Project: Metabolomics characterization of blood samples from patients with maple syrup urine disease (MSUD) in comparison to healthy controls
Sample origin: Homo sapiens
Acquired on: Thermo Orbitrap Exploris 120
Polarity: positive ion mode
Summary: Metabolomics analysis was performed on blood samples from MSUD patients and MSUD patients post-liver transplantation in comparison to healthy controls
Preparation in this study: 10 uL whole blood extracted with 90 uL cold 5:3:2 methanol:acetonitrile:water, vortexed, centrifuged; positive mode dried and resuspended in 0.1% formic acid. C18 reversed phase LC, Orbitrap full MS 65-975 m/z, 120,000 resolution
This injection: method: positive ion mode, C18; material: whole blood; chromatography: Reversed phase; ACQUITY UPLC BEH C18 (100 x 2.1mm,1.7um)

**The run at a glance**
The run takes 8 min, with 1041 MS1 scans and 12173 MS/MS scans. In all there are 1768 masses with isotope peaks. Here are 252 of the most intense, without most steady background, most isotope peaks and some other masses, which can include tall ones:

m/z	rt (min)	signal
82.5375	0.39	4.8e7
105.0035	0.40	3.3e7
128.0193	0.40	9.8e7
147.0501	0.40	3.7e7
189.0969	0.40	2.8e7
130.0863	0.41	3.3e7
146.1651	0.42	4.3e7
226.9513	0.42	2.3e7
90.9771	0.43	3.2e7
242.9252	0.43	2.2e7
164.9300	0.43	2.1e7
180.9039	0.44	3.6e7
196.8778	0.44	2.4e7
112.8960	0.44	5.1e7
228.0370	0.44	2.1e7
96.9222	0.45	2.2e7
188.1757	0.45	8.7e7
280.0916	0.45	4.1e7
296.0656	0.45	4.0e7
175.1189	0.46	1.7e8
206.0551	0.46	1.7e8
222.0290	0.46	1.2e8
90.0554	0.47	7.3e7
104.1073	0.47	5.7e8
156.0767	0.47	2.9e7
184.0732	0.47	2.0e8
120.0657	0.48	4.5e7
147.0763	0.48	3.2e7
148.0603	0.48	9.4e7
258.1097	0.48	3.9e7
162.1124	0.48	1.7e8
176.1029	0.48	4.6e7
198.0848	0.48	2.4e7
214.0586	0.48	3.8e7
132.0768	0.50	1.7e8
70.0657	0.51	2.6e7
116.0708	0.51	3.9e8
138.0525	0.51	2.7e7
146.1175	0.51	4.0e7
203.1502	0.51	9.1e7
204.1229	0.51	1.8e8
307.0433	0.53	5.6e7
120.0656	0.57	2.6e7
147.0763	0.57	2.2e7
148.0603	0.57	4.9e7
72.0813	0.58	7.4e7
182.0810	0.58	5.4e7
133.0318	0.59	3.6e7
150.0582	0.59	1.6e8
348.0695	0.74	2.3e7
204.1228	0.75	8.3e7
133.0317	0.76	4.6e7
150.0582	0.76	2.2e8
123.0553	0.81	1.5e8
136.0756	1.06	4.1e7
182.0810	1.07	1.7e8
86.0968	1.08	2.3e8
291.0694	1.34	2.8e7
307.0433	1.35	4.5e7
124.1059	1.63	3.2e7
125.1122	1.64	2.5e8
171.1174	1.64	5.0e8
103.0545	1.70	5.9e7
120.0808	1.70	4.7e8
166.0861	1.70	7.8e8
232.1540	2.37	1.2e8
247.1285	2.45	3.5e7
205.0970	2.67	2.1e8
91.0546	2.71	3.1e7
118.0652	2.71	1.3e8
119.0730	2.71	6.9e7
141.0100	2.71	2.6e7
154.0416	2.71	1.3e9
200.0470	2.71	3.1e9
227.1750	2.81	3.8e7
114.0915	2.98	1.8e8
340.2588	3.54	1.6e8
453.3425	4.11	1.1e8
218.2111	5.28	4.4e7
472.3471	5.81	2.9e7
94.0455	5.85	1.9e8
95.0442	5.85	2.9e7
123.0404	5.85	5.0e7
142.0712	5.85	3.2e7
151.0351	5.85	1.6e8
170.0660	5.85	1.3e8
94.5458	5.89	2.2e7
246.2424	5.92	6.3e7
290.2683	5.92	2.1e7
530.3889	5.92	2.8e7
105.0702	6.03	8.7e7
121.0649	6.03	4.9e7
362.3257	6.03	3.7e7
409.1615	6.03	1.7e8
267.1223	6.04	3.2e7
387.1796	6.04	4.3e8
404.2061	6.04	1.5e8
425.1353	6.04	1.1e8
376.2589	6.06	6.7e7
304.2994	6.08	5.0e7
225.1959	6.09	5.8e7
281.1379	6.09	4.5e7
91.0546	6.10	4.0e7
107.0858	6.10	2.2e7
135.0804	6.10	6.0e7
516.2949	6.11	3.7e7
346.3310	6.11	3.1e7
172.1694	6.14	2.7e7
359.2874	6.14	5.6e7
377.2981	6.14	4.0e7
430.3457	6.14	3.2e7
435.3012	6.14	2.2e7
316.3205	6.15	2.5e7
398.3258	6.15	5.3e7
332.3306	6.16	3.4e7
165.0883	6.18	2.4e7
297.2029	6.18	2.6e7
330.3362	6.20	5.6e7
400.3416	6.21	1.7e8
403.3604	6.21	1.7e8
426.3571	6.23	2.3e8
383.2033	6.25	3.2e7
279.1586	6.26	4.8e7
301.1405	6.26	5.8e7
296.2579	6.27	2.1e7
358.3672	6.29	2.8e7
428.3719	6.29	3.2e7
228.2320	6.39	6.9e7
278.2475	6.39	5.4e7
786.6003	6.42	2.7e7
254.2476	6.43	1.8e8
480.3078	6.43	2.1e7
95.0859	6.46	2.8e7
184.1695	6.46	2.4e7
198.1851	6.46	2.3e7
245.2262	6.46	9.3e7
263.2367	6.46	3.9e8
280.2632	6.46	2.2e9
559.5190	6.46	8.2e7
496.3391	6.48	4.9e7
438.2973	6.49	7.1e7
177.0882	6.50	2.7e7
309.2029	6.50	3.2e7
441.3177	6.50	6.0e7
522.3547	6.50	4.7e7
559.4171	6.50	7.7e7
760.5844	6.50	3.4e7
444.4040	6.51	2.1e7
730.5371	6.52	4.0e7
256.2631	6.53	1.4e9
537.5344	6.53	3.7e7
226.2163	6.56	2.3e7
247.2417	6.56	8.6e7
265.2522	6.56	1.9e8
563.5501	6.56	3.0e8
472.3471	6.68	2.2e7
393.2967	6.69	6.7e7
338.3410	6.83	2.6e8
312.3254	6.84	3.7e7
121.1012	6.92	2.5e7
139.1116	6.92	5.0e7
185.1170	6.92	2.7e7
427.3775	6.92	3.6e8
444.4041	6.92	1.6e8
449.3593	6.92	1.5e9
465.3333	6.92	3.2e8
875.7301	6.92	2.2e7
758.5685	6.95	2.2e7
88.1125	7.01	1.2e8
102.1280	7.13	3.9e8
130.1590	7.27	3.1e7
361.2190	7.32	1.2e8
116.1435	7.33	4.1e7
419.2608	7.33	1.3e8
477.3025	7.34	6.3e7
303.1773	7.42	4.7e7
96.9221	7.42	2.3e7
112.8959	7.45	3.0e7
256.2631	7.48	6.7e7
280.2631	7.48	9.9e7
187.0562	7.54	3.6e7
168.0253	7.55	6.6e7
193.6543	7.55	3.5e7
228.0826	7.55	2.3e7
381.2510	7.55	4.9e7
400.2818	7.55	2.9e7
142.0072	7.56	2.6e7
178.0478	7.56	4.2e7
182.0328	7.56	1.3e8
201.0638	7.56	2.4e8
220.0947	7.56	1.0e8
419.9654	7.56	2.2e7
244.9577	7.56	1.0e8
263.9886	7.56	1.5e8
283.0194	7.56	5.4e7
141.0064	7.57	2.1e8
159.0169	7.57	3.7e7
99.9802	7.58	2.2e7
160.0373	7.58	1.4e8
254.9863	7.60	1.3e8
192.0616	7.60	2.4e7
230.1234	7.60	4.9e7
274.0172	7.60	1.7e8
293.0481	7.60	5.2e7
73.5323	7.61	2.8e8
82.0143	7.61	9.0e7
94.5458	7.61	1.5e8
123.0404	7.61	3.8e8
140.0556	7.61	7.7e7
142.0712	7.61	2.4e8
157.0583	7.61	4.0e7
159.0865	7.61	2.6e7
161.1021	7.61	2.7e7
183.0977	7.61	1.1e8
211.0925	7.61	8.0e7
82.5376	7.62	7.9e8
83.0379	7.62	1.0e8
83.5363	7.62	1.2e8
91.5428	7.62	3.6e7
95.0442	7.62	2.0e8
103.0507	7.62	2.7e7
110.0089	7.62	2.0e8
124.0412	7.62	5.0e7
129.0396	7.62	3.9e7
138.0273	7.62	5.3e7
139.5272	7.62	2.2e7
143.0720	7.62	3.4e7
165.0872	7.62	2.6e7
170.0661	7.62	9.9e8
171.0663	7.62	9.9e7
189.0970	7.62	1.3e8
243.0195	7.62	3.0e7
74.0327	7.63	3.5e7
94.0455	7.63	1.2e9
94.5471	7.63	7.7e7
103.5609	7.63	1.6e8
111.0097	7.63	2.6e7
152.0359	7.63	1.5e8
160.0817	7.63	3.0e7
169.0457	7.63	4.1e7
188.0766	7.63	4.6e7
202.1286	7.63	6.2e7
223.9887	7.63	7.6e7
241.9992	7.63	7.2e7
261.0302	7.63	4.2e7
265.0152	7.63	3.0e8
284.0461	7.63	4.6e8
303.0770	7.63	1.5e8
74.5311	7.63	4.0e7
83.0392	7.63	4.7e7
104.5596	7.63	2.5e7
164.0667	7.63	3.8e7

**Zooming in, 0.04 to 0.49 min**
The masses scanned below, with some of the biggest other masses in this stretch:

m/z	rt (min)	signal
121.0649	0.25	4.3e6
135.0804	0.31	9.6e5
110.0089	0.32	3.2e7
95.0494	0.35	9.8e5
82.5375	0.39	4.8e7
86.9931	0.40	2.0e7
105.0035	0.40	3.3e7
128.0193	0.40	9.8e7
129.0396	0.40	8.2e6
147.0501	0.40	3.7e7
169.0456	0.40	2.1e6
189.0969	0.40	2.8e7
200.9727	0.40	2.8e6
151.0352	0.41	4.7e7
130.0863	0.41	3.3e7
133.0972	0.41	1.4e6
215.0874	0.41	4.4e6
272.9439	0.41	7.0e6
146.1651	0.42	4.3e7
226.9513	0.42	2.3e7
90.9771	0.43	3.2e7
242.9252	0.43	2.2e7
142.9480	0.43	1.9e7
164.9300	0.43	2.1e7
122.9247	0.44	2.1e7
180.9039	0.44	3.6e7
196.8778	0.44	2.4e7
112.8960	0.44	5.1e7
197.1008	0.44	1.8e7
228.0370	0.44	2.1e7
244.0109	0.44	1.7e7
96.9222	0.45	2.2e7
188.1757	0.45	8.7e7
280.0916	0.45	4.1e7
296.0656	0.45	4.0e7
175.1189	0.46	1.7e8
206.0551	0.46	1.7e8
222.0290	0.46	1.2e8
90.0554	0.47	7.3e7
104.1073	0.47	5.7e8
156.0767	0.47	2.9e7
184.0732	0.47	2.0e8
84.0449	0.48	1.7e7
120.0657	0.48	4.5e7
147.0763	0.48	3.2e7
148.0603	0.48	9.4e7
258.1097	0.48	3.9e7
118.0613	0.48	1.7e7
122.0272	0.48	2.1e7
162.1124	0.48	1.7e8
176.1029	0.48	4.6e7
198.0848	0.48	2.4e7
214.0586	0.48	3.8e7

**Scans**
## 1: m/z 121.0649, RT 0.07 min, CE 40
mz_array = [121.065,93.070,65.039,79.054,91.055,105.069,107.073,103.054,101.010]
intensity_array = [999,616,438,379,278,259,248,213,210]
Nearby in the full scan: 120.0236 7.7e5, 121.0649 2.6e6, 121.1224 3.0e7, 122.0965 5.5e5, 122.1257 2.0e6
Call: Ion formula C8H9O+; adduct and structure open. Confidence 1.00.
Annotated peaks: 121.065 C8H9O+ precursor; 103.054 C8H7+; 93.070 C7H9+; 91.055 C7H7+; 79.054 C6H7+; 65.039 C5H5+

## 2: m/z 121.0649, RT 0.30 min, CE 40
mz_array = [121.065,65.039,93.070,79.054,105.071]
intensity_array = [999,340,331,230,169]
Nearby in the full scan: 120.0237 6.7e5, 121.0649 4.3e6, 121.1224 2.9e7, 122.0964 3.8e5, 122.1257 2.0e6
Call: Ion formula C8H9O+; adduct and structure open. Confidence 0.93.
Annotated peaks: 121.065 C8H9O+ precursor; 93.070 C7H9+; 79.054 C6H7+; 65.039 C5H5+

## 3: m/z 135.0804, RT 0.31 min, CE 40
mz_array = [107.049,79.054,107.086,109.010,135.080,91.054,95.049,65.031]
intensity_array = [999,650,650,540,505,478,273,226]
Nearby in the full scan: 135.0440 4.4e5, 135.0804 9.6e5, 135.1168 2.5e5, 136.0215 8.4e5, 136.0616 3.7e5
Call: Ion formula C9H11O+; adduct and structure open. Confidence 1.00.
Annotated peaks: 135.080 C9H11O+ precursor; 107.086 C8H11+; 107.049 C7H7O+; 95.049 C6H7O+; 91.054 C7H7+; 79.054 C6H7+

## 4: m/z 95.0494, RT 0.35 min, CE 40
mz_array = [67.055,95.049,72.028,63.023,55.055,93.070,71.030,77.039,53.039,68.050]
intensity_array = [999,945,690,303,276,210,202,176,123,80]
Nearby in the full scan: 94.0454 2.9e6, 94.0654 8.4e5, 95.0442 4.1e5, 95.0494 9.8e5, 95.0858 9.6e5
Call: Ion formula C6H7O+; adduct and structure open. Possibly formed in the source. Confidence 0.95.
Annotated peaks: 95.049 C6H7O+ precursor; 77.039 C6H5+; 67.055 C5H7+; 63.023 C5H3+; 53.039 C4H5+

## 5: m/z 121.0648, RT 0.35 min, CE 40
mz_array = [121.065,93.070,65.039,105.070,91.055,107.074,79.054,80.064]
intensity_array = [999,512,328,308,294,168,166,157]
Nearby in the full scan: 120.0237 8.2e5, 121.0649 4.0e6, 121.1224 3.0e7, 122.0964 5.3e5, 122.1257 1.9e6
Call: Ion formula C8H9O+; adduct and structure open. Confidence 0.98.
Annotated peaks: 121.065 C8H9O+ precursor; 93.070 C7H9+; 91.055 C7H7+; 79.054 C6H7+; 65.039 C5H5+

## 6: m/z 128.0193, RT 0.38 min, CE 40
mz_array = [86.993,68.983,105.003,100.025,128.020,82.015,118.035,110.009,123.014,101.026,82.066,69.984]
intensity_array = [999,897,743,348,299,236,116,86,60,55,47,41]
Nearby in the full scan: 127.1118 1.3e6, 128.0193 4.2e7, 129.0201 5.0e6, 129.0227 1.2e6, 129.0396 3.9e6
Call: Reads as magnesium adduct ion (MgC3H6NO3+). Confidence 0.82.

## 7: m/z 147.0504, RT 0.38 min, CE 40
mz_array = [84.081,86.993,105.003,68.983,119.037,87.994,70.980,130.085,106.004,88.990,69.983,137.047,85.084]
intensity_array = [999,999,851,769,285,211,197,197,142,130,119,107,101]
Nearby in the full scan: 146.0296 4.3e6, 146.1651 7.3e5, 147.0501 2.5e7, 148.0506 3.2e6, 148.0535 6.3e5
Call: Reads as magnesium adduct ion (MgC4H11O4+). Confidence 0.54.

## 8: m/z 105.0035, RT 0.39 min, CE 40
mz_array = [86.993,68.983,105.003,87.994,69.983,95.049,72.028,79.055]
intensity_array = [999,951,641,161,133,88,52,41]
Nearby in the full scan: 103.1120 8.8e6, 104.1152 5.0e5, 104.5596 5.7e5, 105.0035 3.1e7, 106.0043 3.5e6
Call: Losses from the precursor: H2O to 86.993, 2 H2O to 68.983.

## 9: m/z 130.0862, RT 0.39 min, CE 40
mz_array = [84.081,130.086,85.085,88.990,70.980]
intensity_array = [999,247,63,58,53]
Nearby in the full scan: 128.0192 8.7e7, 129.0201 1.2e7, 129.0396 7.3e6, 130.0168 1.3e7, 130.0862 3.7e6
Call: Ion C6H12NO2+, likely [M+H]+ of C6H11NO2; structure open. Confidence 0.92.
Structure candidates for C6H11NO2 [M+H]+, most likely first: Pipecolic acid, O=C(O)C1CCCCN1, p=0.12; cycloleucine, NC1(C(=O)O)CCCC1, p=0.05; 2-iminohexanoic acid, CCCCC(=N)C(=O)O, p=0.03; not listed, p=0.80
Annotated peaks: 130.086 C6H12NO2+ precursor; 84.081 C5H10N+

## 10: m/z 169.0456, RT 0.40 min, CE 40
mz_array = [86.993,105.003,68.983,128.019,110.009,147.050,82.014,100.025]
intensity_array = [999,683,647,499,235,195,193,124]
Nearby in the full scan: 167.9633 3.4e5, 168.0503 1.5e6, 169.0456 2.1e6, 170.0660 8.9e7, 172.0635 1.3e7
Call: Reads as magnesium adduct ion (MgC5H9N2O3+). Confidence 0.87.

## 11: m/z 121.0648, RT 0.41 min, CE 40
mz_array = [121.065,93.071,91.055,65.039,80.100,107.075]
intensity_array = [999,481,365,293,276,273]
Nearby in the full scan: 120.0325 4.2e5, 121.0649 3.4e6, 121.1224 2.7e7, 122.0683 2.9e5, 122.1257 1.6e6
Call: Ion formula C8H9O+; adduct and structure open. Confidence 1.00.
Annotated peaks: 121.065 C8H9O+ precursor; 93.071 C7H9+; 91.055 C7H7+; 65.039 C5H5+

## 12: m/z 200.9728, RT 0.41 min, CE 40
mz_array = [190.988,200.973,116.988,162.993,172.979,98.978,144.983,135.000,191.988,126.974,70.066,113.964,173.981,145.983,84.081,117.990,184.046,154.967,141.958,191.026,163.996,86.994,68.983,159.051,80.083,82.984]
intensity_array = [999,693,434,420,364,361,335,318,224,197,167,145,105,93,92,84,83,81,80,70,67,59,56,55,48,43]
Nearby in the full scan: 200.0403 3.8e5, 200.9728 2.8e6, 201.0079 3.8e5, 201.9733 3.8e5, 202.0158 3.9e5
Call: Losses from the precursor: CO to 172.979, C2H2O3 to 126.974.

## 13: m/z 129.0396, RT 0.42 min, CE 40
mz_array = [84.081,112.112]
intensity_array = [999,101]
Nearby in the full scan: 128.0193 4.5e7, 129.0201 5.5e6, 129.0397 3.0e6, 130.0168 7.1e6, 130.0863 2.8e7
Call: Reads as magnesium adduct ion (MgC4H9O3+). This scan alone may not settle the call. Confidence 0.74. The spectrum may be mixed.

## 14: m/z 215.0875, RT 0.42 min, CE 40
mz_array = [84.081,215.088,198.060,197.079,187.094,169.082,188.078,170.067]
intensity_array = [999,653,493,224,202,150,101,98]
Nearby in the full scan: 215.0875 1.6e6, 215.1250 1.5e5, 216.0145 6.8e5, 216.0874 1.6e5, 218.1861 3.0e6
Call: Losses from the precursor: HCN to 188.078, CO to 187.094, CH2O2 to 169.082.

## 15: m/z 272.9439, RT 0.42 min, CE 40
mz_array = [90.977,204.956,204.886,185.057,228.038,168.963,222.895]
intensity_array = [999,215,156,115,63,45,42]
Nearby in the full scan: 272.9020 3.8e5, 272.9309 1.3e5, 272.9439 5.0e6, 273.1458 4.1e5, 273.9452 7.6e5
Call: Reads as inorganic or metal-containing ion. Confidence 0.80.

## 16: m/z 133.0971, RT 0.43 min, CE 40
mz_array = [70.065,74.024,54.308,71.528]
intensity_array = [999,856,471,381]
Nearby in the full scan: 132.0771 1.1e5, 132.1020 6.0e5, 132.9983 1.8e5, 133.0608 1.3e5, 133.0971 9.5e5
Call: Tentatively Ornithine, NCCCC(N)C(=O)O (C5H12N2O2, [M+H]+). This scan alone may not settle the call. Confidence 0.62.
Structure candidates for C5H12N2O2 [M+H]+, most likely first: Ornithine, NCCCC(N)C(=O)O, p=0.62; not listed, p=0.38
Annotated peaks: 74.024 C2H4NO2+; 70.065 C4H8N+

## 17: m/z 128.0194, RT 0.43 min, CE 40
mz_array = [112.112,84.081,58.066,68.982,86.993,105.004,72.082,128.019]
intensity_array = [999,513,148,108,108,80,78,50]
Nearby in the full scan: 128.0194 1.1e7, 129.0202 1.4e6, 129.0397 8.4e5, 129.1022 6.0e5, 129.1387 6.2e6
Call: No annotation.

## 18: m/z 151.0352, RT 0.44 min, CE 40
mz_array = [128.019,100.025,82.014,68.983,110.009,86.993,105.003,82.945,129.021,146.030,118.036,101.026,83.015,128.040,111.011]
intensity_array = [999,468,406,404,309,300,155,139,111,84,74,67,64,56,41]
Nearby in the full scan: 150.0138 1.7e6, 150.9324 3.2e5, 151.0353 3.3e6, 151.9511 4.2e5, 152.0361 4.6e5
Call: Reads as magnesium adduct ion (MgC5H7N2O2+). Confidence 0.79.

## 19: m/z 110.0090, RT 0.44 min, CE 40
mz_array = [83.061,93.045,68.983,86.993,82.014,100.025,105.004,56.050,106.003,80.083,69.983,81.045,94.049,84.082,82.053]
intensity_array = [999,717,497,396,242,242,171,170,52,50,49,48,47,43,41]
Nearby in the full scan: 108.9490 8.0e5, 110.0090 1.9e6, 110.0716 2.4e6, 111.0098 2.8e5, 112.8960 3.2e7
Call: Reads as magnesium adduct ion (MgC3H4NO2+). Confidence 0.80. The spectrum may be mixed.

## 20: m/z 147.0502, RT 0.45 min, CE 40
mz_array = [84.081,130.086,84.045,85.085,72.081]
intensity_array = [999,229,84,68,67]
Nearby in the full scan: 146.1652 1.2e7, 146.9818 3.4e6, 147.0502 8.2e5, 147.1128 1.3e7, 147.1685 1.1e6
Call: Not annotated. The spectrum may be mixed.

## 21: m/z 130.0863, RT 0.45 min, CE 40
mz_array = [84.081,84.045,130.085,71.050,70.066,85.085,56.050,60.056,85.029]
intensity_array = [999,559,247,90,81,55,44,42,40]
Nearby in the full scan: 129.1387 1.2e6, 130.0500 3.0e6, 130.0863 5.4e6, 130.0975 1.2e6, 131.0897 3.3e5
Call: Tentatively Pipecolic acid, O=C(O)C1CCCCN1 (C6H11NO2, [M+H]+). Confidence 0.69. Class: Carboxylic acids and derivatives.
Structure candidates for C6H11NO2 [M+H]+, most likely first: Pipecolic acid, O=C(O)C1CCCCN1, p=0.69; not listed, p=0.31
Annotated peaks: 85.029 C4H5O2+; 84.081 C5H10N+; 84.045 C4H6NO+; 71.050 C4H7O+; 70.066 C4H8N+; 56.050 C3H6N+

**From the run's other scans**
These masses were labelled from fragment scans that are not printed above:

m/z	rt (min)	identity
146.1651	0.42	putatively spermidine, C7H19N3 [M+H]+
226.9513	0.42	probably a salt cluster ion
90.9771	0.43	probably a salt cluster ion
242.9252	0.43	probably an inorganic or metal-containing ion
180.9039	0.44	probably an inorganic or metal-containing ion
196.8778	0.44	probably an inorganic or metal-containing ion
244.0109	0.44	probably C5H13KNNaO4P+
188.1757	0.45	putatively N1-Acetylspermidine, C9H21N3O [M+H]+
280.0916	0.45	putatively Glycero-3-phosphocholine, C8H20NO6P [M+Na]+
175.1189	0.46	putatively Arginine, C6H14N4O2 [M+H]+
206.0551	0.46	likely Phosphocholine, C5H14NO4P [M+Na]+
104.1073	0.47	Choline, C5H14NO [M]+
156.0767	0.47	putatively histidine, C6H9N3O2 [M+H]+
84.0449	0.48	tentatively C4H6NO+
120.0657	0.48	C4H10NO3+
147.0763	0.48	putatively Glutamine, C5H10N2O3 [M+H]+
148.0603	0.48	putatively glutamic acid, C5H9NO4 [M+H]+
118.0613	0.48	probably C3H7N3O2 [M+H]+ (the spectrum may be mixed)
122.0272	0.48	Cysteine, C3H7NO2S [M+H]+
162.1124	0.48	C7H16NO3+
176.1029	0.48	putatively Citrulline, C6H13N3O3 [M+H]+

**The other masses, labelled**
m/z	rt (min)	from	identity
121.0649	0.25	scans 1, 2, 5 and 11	C8H9O+
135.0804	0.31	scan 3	C9H11O+
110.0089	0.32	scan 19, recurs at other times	probably a magnesium adduct ion (perhaps background, or a peak's tail)
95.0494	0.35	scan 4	probably C6H7O+
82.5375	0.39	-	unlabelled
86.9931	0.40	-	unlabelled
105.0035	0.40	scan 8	unlabelled
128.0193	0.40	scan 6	probably a magnesium adduct ion
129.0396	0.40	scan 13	probably a magnesium adduct ion
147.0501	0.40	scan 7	probably a magnesium adduct ion
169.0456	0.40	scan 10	probably a magnesium adduct ion
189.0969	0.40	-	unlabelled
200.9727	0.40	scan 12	unlabelled
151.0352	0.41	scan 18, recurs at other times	probably a magnesium adduct ion (perhaps background, or a peak's tail)
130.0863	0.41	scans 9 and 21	tentatively Pipecolic acid, C6H11NO2 [M+H]+
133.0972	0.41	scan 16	tentatively Ornithine, C5H12N2O2 [M+H]+
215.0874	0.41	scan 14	unlabelled
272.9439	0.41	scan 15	probably an inorganic or metal-containing ion
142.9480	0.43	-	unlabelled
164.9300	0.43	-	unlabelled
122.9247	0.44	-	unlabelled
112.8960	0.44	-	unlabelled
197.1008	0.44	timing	probably [M+Na]+ of the molecule that gives 175.1189 (putatively Arginine)
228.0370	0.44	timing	probably [M+2Na-H]+ of the molecule that gives 206.0551 (likely Phosphocholine)
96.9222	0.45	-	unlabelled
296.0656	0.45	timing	probably [M+K]+ of the molecule that gives 280.0916 (putatively Glycero-3-phosphocholine)
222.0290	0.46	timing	probably [M+K]+ of the molecule that gives 206.0551 (likely Phosphocholine)
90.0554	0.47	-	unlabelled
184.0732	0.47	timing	probably [M+H]+ of the molecule that gives 206.0551 (likely Phosphocholine)
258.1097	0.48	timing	probably [M+H]+ of the molecule that gives 280.0916 (putatively Glycero-3-phosphocholine)
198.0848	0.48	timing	probably [M+Na]+ of the molecule that gives 176.1029 (putatively Citrulline)
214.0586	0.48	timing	probably [M+K]+ of the molecule that gives 176.1029 (putatively Citrulline)

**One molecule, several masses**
- At 0.45 min, 3 masses probably come from one molecule, putatively Glycero-3-phosphocholine (C8H20NO6P): 280.0916 [M+Na]+, 258.1097 [M+H]+ and 296.0656 [M+K]+.
- At 0.46 min, 2 masses probably come from one molecule, putatively Arginine (C6H14N4O2): 175.1189 [M+H]+ and 197.1008 [M+Na]+.
- At 0.46 min, 4 masses probably come from one molecule, likely Phosphocholine (C5H14NO4P): 206.0551 [M+Na]+, 184.0732 [M+H]+, 222.0290 [M+K]+ and 228.0370 [M+2Na-H]+.
- At 0.48 min, 3 masses probably come from one molecule, putatively Citrulline (C6H13N3O3): 176.1029 [M+H]+, 198.0848 [M+Na]+ and 214.0586 [M+K]+.